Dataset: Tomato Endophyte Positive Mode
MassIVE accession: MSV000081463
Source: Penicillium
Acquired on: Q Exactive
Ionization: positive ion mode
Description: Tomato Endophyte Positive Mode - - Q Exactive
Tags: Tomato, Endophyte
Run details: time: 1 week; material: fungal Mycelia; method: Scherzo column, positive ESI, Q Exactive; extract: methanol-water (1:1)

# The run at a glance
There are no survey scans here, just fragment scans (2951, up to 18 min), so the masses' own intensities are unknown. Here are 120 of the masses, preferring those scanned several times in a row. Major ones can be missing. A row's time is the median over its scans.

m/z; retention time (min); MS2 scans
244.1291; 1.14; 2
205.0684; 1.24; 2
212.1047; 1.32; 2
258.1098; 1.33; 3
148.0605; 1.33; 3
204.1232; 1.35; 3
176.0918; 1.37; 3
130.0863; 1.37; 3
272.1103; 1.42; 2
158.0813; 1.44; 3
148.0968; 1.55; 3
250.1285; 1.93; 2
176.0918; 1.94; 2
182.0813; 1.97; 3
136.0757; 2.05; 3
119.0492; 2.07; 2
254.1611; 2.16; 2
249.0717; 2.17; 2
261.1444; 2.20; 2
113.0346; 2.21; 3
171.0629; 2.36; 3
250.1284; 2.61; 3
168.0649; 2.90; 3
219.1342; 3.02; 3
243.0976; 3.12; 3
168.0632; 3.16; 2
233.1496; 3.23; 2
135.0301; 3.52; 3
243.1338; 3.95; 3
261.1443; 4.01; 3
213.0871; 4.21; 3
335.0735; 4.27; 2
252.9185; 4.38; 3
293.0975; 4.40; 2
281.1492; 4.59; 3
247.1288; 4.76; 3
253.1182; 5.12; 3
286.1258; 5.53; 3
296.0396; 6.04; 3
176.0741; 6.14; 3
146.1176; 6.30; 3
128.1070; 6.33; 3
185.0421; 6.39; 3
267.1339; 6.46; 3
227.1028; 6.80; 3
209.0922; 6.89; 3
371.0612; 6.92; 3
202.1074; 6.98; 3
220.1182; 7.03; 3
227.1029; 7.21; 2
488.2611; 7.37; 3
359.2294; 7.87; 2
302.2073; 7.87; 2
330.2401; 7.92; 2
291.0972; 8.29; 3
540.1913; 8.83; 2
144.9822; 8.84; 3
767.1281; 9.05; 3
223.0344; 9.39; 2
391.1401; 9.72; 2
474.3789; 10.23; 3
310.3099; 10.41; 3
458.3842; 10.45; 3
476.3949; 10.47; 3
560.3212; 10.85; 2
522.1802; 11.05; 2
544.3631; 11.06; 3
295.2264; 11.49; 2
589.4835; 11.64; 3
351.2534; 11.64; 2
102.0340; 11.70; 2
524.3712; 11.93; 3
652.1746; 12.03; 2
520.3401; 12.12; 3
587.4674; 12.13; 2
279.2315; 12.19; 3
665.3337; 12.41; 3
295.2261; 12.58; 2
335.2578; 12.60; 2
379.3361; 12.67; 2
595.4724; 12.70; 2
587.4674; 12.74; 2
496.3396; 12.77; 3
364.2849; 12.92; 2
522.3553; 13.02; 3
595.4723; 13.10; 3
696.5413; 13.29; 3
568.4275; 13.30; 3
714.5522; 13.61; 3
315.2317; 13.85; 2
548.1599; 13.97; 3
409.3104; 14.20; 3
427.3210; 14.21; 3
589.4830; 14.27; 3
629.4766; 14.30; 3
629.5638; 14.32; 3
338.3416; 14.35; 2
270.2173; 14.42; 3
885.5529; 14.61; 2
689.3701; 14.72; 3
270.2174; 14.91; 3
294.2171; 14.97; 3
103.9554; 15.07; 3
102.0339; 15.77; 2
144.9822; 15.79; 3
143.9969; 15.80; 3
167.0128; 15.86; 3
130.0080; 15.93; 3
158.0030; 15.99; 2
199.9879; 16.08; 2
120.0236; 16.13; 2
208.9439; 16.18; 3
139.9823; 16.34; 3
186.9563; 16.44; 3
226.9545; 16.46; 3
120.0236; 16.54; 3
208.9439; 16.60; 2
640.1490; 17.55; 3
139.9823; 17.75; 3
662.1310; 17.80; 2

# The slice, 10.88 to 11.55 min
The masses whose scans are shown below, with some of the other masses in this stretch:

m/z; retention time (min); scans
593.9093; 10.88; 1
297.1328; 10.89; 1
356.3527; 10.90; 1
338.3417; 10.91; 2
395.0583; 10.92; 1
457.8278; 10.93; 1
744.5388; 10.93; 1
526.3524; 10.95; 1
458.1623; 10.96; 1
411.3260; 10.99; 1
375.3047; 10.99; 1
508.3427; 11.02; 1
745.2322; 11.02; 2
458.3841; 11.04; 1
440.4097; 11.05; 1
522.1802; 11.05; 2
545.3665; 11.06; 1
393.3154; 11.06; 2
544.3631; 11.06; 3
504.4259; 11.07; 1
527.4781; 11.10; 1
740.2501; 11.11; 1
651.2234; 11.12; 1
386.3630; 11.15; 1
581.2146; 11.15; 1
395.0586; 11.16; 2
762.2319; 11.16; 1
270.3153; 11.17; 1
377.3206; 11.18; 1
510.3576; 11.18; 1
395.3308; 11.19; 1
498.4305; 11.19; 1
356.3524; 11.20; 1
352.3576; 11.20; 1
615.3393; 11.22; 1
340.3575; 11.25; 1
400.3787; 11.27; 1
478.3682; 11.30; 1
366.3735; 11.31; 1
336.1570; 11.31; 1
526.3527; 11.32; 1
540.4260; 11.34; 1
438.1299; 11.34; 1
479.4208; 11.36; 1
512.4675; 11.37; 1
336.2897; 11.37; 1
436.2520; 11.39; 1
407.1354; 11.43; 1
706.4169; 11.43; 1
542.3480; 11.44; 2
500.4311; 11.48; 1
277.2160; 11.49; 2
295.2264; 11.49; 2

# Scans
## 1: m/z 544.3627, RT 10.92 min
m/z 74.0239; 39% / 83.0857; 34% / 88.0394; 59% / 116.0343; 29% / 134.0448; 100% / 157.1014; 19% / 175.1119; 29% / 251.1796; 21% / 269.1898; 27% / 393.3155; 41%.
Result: Ion formula probably C32H50NO6+.
Assigned peaks:
- 393.3155 C28H41O+
- 269.1898 C19H25O+
- 251.1796 C19H23+
- 175.1119 C12H15O+
- 157.1014 C12H13+
- 134.0448 C4H8NO4+
- 116.0343 C4H6NO3+
- 88.0394 C3H6NO2+
- 83.0857 C6H11+
- 74.0239 C2H4NO2+

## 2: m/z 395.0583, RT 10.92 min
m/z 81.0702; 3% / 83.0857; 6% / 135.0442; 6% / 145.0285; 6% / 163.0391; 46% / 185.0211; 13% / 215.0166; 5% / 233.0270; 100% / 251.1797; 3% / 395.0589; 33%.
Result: Tentatively 2-O-caffeoylglucaric acid, O=C(C=Cc1ccc(O)c(O)c1)OC(C(=O)O)C(O)C(O)C(O)C(=O)O or a related isomer (C15H16O11, [M+Na]+). Likely class: Organooxygen compounds.
Ranked candidates for C15H16O11 [M+Na]+:
- 2-O-caffeoylglucaric acid, O=C(C=Cc1ccc(O)c(O)c1)OC(C(=O)O)C(O)C(O)C(O)C(=O)O 39%
- O=C(C=Cc1ccc(O)c(O)c1)OC(=O)C(O)C(O)C(O)C(O)C(=O)O 4%
- something else 57%
Assigned peaks:
- 395.0589 C15H16NaO11+ (precursor)
- 233.0270 C6H10NaO8+
- 215.0166 C6H8NaO7+
- 185.0211 C9H6NaO3+
- 163.0391 C9H7O3+
- 145.0285 C9H5O2+
- 135.0442 C8H7O2+
- 83.0857 C6H11+

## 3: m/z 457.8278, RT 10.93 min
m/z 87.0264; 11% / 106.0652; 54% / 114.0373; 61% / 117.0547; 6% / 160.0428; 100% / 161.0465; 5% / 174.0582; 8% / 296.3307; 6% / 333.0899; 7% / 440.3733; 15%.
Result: Small ions: 117.0547 C5H9O3+, 106.0652 C7H8N+. No confident formula. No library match.

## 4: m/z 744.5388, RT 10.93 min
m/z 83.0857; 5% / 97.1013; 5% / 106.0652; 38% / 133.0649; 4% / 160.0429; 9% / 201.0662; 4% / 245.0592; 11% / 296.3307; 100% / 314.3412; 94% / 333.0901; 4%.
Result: Small ions: 106.0652 C7H8N+, 83.0857 C6H11+. No confident formula. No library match.

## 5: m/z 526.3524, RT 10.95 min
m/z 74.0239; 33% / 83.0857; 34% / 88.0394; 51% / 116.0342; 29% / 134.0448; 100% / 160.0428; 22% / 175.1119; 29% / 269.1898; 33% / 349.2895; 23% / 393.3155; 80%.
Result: Formula candidates: C32H48NO5+, score 0.88. Assuming C32H48NO5+: assigned product ions: 393.3155 C28H41O+, 349.2895 C26H37+, 269.1898 C19H25O+, 175.1119 C12H15O+, 134.0448 C4H8NO4+, 116.0342 C4H6NO3+, 88.0394 C3H6NO2+, 83.0857 C6H11+, 74.0239 C2H4NO2+. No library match.

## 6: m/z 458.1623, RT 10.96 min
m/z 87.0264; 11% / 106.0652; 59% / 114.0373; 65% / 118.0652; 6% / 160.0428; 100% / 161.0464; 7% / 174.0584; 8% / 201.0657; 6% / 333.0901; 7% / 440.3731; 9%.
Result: Small ions: 118.0652 C8H8N+, 106.0652 C7H8N+. No confident formula. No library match.

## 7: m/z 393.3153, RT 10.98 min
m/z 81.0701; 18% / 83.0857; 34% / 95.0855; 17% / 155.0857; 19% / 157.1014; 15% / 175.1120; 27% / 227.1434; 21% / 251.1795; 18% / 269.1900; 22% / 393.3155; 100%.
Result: Composition C28H41O+; not identified further.
Assigned peaks:
- 393.3155 C28H41O+ (precursor)
- 269.1900 C19H25O+
- 251.1795 C19H23+
- 227.1434 C16H19O+
- 175.1120 C12H15O+
- 157.1014 C12H13+
- 155.0857 C12H11+
- 95.0855 C7H11+
- 83.0857 C6H11+
- 81.0701 C6H9+

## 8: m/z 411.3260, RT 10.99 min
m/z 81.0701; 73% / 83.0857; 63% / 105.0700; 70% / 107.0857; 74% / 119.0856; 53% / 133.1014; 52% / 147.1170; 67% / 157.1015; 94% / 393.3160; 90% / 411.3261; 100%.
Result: Composition C28H43O2+; not identified further.
Assigned peaks:
- 411.3261 C28H43O2+ (precursor)
- 393.3160 C28H41O+ (loss of H2O)
- 157.1015 C12H13+
- 147.1170 C11H15+
- 133.1014 C10H13+
- 119.0856 C9H11+
- 107.0857 C8H11+
- 105.0700 C8H9+
- 83.0857 C6H11+
- 81.0701 C6H9+

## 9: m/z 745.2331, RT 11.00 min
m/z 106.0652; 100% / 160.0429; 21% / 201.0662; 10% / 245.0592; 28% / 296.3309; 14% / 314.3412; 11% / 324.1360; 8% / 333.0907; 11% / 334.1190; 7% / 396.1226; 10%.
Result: Ion C33H41N6O10S2+, likely [M+H]+ of C33H40N6O10S2; structure open.
Ranked candidates for C33H40N6O10S2 [M+H]+:
- CC1(C)SC(C(NC(=O)C(NC(=O)C(NC(=O)C(NC=O)c2ccccc2)C2NC(C(=O)O)C(C)(C)S2)c2ccccc2)C(=O)O)NC1C(=O)O (in silico) 11%
- CC1(C)SC(CN(C(=O)O)C(=O)C(NC(=O)C(NC(=O)C(NC=O)c2ccccc2)C2NC(C(=O)O)C(C)(C)S2)c2ccccc2)NC1C(=O)O (in silico) 5%
- something else 84%
Assigned peaks:
- 160.0429 C6H10NO2S+
- 106.0652 C7H8N+

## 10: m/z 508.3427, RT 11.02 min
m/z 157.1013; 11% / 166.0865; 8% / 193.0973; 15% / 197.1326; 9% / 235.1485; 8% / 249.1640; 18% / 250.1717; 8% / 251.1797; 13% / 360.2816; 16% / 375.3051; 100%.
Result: Small ions: 166.0865 C9H12NO2+, 157.1013 C12H13+. No confident formula. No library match.

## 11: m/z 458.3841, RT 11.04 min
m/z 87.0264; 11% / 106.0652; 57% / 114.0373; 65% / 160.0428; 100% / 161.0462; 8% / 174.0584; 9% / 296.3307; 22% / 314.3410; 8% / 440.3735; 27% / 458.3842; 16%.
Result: Mass differences fit H2O to 440.3735, C6H10O5 to 296.3307. Small ions: 106.0652 C7H8N+. No confident formula. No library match.

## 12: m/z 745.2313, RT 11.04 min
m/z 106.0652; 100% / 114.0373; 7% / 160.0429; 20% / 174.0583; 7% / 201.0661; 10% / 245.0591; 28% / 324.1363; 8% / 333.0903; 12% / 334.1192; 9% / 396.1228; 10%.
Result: Ion C33H41N6O10S2+, likely [M+H]+ of C33H40N6O10S2; structure open.
Ranked candidates for C33H40N6O10S2 [M+H]+:
- CC1(C)SC(C(NC(=O)C(NC(=O)C(NC(=O)C(NC=O)c2ccccc2)C2NC(C(=O)O)C(C)(C)S2)c2ccccc2)C(=O)O)NC1C(=O)O (in silico) 11%
- CC1(C)SC(CN(C(=O)O)C(=O)C(NC(=O)C(NC(=O)C(NC=O)c2ccccc2)C2NC(C(=O)O)C(C)(C)S2)c2ccccc2)NC1C(=O)O (in silico) 5%
- something else 84%
Assigned peaks:
- 174.0583 C7H12NO2S+
- 160.0429 C6H10NO2S+
- 114.0373 C5H8NS+
- 106.0652 C7H8N+

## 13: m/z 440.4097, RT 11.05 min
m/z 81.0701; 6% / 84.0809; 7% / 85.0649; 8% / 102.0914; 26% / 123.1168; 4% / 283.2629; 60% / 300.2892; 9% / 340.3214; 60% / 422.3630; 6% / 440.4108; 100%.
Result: Ion C27H54NO3+, likely [M+H]+ of C27H53NO3; structure open.
Ranked candidates for C27H53NO3 [M+H]+:
- CCCCCCCCCCCCCCCC(=O)OCCN1C(C)(C)CC(O)CC1(C)C (in silico) 20%
- something else 80%
Assigned peaks:
- 440.4108 C27H54NO3+ (precursor)
- 340.3214 C21H42NO2+
- 300.2892 C18H38NO2+
- 283.2629 C18H35O2+
- 123.1168 C9H15+
- 102.0914 C5H12NO+
- 85.0649 C5H9O+
- 84.0809 C5H10N+
- 81.0701 C6H9+

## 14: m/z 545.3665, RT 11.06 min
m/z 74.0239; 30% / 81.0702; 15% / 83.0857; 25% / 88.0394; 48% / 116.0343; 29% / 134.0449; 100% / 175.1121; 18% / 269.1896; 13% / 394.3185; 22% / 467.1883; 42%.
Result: Small ions: 116.0343 C4H6NO3+, 88.0394 C3H6NO2+, 83.0857 C6H11+, 81.0702 C6H9+, 74.0239 C2H4NO2+. No confident formula. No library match.

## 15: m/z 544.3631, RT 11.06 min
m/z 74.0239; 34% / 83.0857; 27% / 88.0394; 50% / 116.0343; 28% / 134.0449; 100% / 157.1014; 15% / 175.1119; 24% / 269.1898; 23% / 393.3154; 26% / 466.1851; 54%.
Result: Ion formula probably C32H50NO6+.
Ranked candidates for C32H46O6 [M+NH4]+:
- leptomycin A, CC(C=CC1OC(=O)C=CC1C)=CC(C)CC=CC(C)=CC(C)C(=O)C(C)C(O)C(C)CC(C)=CC(=O)O 14%
- CCC(C=CC1CC=CC(=O)O1)=CC(C)CC=CC(C)=CC(C)C(=O)C(C)C(O)C(C)CC(C)=CC(=O)O 4%
- CC(C=CC1OC(=O)C=CC1C)=CC(C)CC=CC(C)=CC(C)C(=O)C(C)C(C)(O)CCC(C)=CC(=O)O 3%
- something else 79%
Assigned peaks:
- 393.3154 C28H41O+
- 269.1898 C19H25O+
- 175.1119 C12H15O+
- 157.1014 C12H13+
- 134.0449 C4H8NO4+
- 116.0343 C4H6NO3+
- 88.0394 C3H6NO2+
- 83.0857 C6H11+
- 74.0239 C2H4NO2+

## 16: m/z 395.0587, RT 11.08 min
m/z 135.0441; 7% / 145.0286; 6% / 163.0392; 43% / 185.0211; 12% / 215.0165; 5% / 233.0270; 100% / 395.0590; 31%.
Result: Tentatively 2-O-caffeoylglucaric acid, O=C(C=Cc1ccc(O)c(O)c1)OC(C(=O)O)C(O)C(O)C(O)C(=O)O or a related isomer (C15H16O11, [M+Na]+). Likely class: Organooxygen compounds.
Ranked candidates for C15H16O11 [M+Na]+:
- 2-O-caffeoylglucaric acid, O=C(C=Cc1ccc(O)c(O)c1)OC(C(=O)O)C(O)C(O)C(O)C(=O)O 40%
- O=C(C=Cc1ccc(O)c(O)c1)OC(=O)C(O)C(O)C(O)C(O)C(=O)O 4%
- something else 56%
Assigned peaks:
- 395.0590 C15H16NaO11+ (precursor)
- 233.0270 C6H10NaO8+
- 215.0165 C6H8NaO7+
- 185.0211 C9H6NaO3+
- 163.0392 C9H7O3+
- 145.0286 C9H5O2+
- 135.0441 C8H7O2+

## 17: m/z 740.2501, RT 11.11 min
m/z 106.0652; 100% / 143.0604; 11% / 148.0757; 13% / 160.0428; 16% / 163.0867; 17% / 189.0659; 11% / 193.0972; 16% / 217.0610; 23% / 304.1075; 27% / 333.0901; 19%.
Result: Small ions: 143.0604 C9H7N2+, 106.0652 C7H8N+. No confident formula. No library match.

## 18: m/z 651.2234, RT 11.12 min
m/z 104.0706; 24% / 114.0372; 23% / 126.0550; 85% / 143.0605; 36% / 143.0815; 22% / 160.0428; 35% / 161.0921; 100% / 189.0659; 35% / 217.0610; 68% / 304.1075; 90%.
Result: Small ions: 161.0921 C6H13N2O3+, 143.0815 C6H11N2O2+, 143.0605 C9H7N2+, 126.0550 C6H8NO2+, 104.0706 C4H10NO2+. No confident formula. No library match.

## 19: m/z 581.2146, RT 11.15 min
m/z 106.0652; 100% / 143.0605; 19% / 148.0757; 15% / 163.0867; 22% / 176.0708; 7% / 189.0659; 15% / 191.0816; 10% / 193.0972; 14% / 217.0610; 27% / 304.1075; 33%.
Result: Small ions: 143.0605 C9H7N2+, 106.0652 C7H8N+. Formula candidates: C31H29N6O6+, score 0.15. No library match.

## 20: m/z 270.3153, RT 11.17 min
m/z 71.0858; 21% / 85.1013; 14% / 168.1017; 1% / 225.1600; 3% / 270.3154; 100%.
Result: Composition C18H40N+; not identified further.
Assigned peaks:
- 270.3154 C18H40N+ (precursor)
- 85.1013 C6H13+
- 71.0858 C5H11+

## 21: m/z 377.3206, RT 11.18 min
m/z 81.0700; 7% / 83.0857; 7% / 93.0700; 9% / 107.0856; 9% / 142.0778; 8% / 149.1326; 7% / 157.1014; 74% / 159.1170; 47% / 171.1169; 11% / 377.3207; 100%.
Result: Ion formula probably C28H41+.
Assigned peaks:
- 377.3207 C28H41+ (precursor)
- 171.1169 C13H15+
- 159.1170 C12H15+
- 157.1014 C12H13+
- 149.1326 C11H17+
- 142.0778 C11H10+•
- 107.0856 C8H11+
- 93.0700 C7H9+
- 83.0857 C6H11+
- 81.0700 C6H9+

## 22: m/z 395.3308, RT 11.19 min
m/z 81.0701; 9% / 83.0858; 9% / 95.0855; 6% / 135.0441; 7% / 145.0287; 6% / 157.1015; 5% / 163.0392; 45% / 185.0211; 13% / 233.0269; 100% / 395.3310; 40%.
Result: Composition C28H43O+; not identified further. A better scan would help confirm this. Much of the strong signal is not assigned to this ion.

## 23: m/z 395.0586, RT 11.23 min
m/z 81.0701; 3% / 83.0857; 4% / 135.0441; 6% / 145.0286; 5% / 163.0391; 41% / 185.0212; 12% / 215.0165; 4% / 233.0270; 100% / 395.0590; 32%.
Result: Tentatively 2-O-caffeoylglucaric acid, O=C(C=Cc1ccc(O)c(O)c1)OC(C(=O)O)C(O)C(O)C(O)C(=O)O or a related isomer (C15H16O11, [M+Na]+). Likely class: Organooxygen compounds.
Ranked candidates for C15H16O11 [M+Na]+:
- 2-O-caffeoylglucaric acid, O=C(C=Cc1ccc(O)c(O)c1)OC(C(=O)O)C(O)C(O)C(O)C(=O)O 40%
- O=C(C=Cc1ccc(O)c(O)c1)OC(=O)C(O)C(O)C(O)C(O)C(=O)O 4%
- something else 56%
Assigned peaks:
- 395.0590 C15H16NaO11+ (precursor)
- 233.0270 C6H10NaO8+
- 215.0165 C6H8NaO7+
- 185.0212 C9H6NaO3+
- 163.0391 C9H7O3+
- 145.0286 C9H5O2+
- 135.0441 C8H7O2+

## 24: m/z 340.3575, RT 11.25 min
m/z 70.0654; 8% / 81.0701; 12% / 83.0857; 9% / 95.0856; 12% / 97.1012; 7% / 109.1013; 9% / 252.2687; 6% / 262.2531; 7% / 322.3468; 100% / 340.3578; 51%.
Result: Composition C22H46NO+; not identified further.
Assigned peaks:
- 340.3578 C22H46NO+ (precursor)
- 322.3468 C22H44N+ (loss of H2O)
- 252.2687 C17H34N+ (loss of C5H12O)
- 109.1013 C8H13+
- 97.1012 C7H13+
- 95.0856 C7H11+
- 83.0857 C6H11+
- 81.0701 C6H9+
- 70.0654 C4H8N+

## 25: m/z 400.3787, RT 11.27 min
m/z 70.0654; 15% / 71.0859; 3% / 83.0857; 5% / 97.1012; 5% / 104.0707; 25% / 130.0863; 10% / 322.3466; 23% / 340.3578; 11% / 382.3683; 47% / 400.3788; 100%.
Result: Ion C24H50NO3+, likely [M+H]+ of C24H49NO3; structure open.
Assigned peaks:
- 400.3788 C24H50NO3+ (precursor)
- 382.3683 C24H48NO2+ (loss of H2O)
- 340.3578 C22H46NO+ (loss of C2H4O2)
- 322.3466 C22H44N+ (loss of C2H6O3)
- 130.0863 C6H12NO2+
- 104.0707 C4H10NO2+
- 97.1012 C7H13+
- 83.0857 C6H11+
- 71.0859 C5H11+
- 70.0654 C4H8N+

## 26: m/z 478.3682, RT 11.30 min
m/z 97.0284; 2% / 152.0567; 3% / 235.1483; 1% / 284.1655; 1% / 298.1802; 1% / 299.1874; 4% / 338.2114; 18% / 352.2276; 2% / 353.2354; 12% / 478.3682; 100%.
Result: C32H48NO2+ fits the precursor's mass; [M+H]+ of C32H47NO2. Structure not assigned.
Assigned peaks:
- 478.3682 C32H48NO2+ (precursor)
- 353.2354 C23H31NO2+•
- 352.2276 C23H30NO2+
- 338.2114 C22H28NO2+
- 299.1874 C19H25NO2+•
- 298.1802 C19H24NO2+
- 284.1655 C18H22NO2+
- 235.1483 C18H19+
- 97.0284 C5H5O2+

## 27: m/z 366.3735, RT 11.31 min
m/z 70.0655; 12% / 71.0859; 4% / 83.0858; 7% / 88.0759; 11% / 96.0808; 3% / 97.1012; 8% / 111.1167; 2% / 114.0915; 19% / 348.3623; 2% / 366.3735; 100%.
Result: Ion C24H48NO+, likely [M+H]+ of C24H47NO; structure open.
Assigned peaks:
- 366.3735 C24H48NO+ (precursor)
- 348.3623 C24H46N+ (loss of H2O)
- 114.0915 C6H12NO+
- 111.1167 C8H15+
- 97.1012 C7H13+
- 96.0808 C6H10N+
- 88.0759 C4H10NO+
- 83.0858 C6H11+
- 71.0859 C5H11+
- 70.0655 C4H8N+

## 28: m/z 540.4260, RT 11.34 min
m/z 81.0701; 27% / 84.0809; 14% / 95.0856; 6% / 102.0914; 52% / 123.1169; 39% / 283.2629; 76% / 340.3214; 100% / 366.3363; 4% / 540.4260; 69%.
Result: Composition C31H58NO6+; not identified further. Likely class: Fatty Acyls.
Assigned peaks:
- 540.4260 C31H58NO6+ (precursor)
- 366.3363 C23H44NO2+
- 340.3214 C21H42NO2+
- 283.2629 C18H35O2+
- 123.1169 C9H15+
- 102.0914 C5H12NO+
- 95.0856 C7H11+
- 84.0809 C5H10N+
- 81.0701 C6H9+

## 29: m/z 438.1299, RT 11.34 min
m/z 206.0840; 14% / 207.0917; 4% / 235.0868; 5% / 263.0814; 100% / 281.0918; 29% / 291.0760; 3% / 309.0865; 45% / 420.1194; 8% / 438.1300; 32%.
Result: Ion C22H20N3O7+, likely [M+H]+ of C22H19N3O7; structure open. Likely class: Carboxylic acids and derivatives.
Ranked candidates for C22H19N3O7 [M+H]+:
- O=C(O)CCC(NC(=O)c1cc2c([nH]c3ccccc32)c(-c2ccc(CO)o2)n1)C(=O)O (in silico) 21%
- something else 79%
Assigned peaks:
- 438.1300 C22H20N3O7+ (precursor)
- 420.1194 C22H18N3O6+ (loss of H2O)
- 309.0865 C17H13N2O4+
- 281.0918 C16H13N2O3+
- 263.0814 C16H11N2O2+
- 235.0868 C15H11N2O+
- 206.0840 C14H10N2+•

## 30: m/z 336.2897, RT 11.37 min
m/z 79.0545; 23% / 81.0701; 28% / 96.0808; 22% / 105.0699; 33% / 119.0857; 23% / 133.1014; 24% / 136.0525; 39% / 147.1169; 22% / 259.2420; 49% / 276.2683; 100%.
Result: Composition C21H38NO2+; not identified further.
Ranked candidates for C21H39NO3 [M+H-H2O]+:
- CCCCCCCCCCCCCC1=C(C(O)C(CO)NC(C)=O)C1 13%
- something else 87%
Assigned peaks:
- 276.2683 C19H34N+ (loss of C2H4O2)
- 259.2420 C19H31+ (loss of C2H7NO2)
- 147.1169 C11H15+
- 136.0525 C8H8O2+•
- 133.1014 C10H13+
- 119.0857 C9H11+
- 105.0699 C8H9+
- 96.0808 C6H10N+
- 81.0701 C6H9+
- 79.0545 C6H7+

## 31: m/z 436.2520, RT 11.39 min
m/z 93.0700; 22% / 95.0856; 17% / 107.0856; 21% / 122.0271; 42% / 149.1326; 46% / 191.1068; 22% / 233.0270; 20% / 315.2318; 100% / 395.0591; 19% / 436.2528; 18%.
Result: Ion formula probably C24H38NO4S+.
Assigned peaks:
- 436.2528 C24H38NO4S+ (precursor)
- 315.2318 C21H31O2+
- 233.0270 C12H9O3S+
- 191.1068 C12H15O2+
- 149.1326 C11H17+
- 122.0271 C3H8NO2S+
- 107.0856 C8H11+
- 95.0856 C7H11+
- 93.0700 C7H9+

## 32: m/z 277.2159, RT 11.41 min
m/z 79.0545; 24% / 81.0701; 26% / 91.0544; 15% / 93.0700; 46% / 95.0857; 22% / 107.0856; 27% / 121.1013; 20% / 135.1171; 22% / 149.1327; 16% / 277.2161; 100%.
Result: Composition C18H29O2+; not identified further.
Assigned peaks:
- 277.2161 C18H29O2+ (precursor)
- 149.1327 C11H17+
- 135.1171 C10H15+
- 121.1013 C9H13+
- 107.0856 C8H11+
- 95.0857 C7H11+
- 93.0700 C7H9+
- 91.0544 C7H7+
- 81.0701 C6H9+
- 79.0545 C6H7+

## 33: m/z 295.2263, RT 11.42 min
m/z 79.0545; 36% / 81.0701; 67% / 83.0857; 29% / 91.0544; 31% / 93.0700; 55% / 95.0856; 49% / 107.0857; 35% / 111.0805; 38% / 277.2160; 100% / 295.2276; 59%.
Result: Composition C18H31O3+; not identified further.
Assigned peaks:
- 295.2276 C18H31O3+ (precursor)
- 277.2160 C18H29O2+ (loss of H2O)
- 111.0805 C7H11O+
- 107.0857 C8H11+
- 95.0856 C7H11+
- 93.0700 C7H9+
- 91.0544 C7H7+
- 83.0857 C6H11+
- 81.0701 C6H9+
- 79.0545 C6H7+

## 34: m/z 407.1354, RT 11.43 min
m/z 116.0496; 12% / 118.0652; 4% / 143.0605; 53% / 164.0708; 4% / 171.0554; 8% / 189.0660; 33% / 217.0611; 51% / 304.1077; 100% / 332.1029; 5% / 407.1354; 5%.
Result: Ion C21H19N4O5+, likely [M+H]+ of C21H18N4O5; structure open.
Assigned peaks:
- 407.1354 C21H19N4O5+ (precursor)
- 332.1029 C19H14N3O3+ (loss of C2H5NO2)
- 304.1077 C18H14N3O2+
- 217.0611 C11H9N2O3+
- 189.0660 C10H9N2O2+
- 171.0554 C10H7N2O+
- 143.0605 C9H7N2+
- 118.0652 C8H8N+
- 116.0496 C8H6N+

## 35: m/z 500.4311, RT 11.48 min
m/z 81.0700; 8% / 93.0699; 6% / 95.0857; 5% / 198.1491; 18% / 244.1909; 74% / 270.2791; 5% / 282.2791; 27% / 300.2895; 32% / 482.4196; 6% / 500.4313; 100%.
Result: Ion formula probably C29H58NO5+.
Assigned peaks:
- 500.4313 C29H58NO5+ (precursor)
- 482.4196 C29H56NO4+ (loss of H2O)
- 300.2895 C18H38NO2+
- 282.2791 C18H36NO+
- 270.2791 C17H36NO+
- 244.1909 C13H26NO3+
- 198.1491 C11H20NO2+
- 95.0857 C7H11+
- 93.0699 C7H9+
- 81.0700 C6H9+

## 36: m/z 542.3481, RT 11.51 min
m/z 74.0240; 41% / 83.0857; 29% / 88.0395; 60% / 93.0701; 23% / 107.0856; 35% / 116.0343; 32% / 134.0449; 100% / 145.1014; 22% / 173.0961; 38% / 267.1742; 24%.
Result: Composition C32H48NO6+; not identified further. Likely class: Steroids and steroid derivatives.
Assigned peaks:
- 267.1742 C19H23O+
- 173.0961 C12H13O+
- 145.1014 C11H13+
- 134.0449 C4H8NO4+
- 116.0343 C4H6NO3+
- 107.0856 C8H11+
- 93.0701 C7H9+
- 88.0395 C3H6NO2+
- 83.0857 C6H11+
- 74.0240 C2H4NO2+

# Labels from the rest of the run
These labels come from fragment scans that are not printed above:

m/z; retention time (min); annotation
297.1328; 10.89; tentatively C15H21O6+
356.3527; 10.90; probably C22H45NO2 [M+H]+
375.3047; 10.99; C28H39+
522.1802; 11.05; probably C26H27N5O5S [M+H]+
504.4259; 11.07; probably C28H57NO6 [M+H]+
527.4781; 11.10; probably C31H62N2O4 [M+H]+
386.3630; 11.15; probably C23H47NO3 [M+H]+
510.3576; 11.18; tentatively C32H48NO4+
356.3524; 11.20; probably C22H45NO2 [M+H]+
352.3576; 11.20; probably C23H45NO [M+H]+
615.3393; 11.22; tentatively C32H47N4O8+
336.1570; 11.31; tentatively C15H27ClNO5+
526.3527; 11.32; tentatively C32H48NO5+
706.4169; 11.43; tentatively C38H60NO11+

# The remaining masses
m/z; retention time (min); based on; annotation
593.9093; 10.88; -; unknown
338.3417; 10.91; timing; probably [M+H-H2O]+ of the molecule that gives 356.3527 (C22H45NO2)
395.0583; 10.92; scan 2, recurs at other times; tentatively 2-O-caffeoylglucaric acid or an isomer, C15H16O11 [M+Na]+ (perhaps background, or a peak's tail)
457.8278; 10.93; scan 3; unknown
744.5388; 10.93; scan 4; unknown
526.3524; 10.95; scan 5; unknown
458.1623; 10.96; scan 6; unknown
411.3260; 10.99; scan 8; C28H43O2+
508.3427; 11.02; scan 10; unknown
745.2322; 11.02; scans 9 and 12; probably C33H40N6O10S2 [M+H]+
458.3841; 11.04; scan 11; unknown
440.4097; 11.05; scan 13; probably C27H53NO3 [M+H]+
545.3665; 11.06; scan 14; unknown
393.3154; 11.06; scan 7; C28H41O+
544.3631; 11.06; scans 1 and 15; tentatively C32H50NO6+
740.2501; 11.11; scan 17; unknown
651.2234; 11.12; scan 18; unknown
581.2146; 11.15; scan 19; unknown
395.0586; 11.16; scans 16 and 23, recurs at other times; tentatively 2-O-caffeoylglucaric acid or an isomer, C15H16O11 [M+Na]+ (perhaps background, or a peak's tail)
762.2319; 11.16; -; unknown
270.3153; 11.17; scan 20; C18H40N+
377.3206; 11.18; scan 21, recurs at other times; tentatively C28H41+ (perhaps background, or a peak's tail)
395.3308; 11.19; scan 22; probably C28H43O+ (the spectrum may be mixed)
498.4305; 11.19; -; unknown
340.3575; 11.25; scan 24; C22H46NO+
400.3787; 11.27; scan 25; probably C24H49NO3 [M+H]+
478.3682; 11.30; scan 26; probably C32H47NO2 [M+H]+
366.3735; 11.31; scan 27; probably C24H47NO [M+H]+
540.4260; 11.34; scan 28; C31H58NO6+
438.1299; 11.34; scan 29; probably C22H19N3O7 [M+H]+
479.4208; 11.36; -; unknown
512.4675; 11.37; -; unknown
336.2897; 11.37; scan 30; C21H38NO2+
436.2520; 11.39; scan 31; tentatively C24H38NO4S+
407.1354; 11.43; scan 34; probably C21H18N4O5 [M+H]+
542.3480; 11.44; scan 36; C32H48NO6+
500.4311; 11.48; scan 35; tentatively C29H58NO5+
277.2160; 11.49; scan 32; C18H29O2+
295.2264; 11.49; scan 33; C18H31O3+

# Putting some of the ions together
- At 10.90 min, 2 masses probably come from one molecule, C22H45NO2: 356.3527 [M+H]+ and 338.3417 [M+H-H2O]+.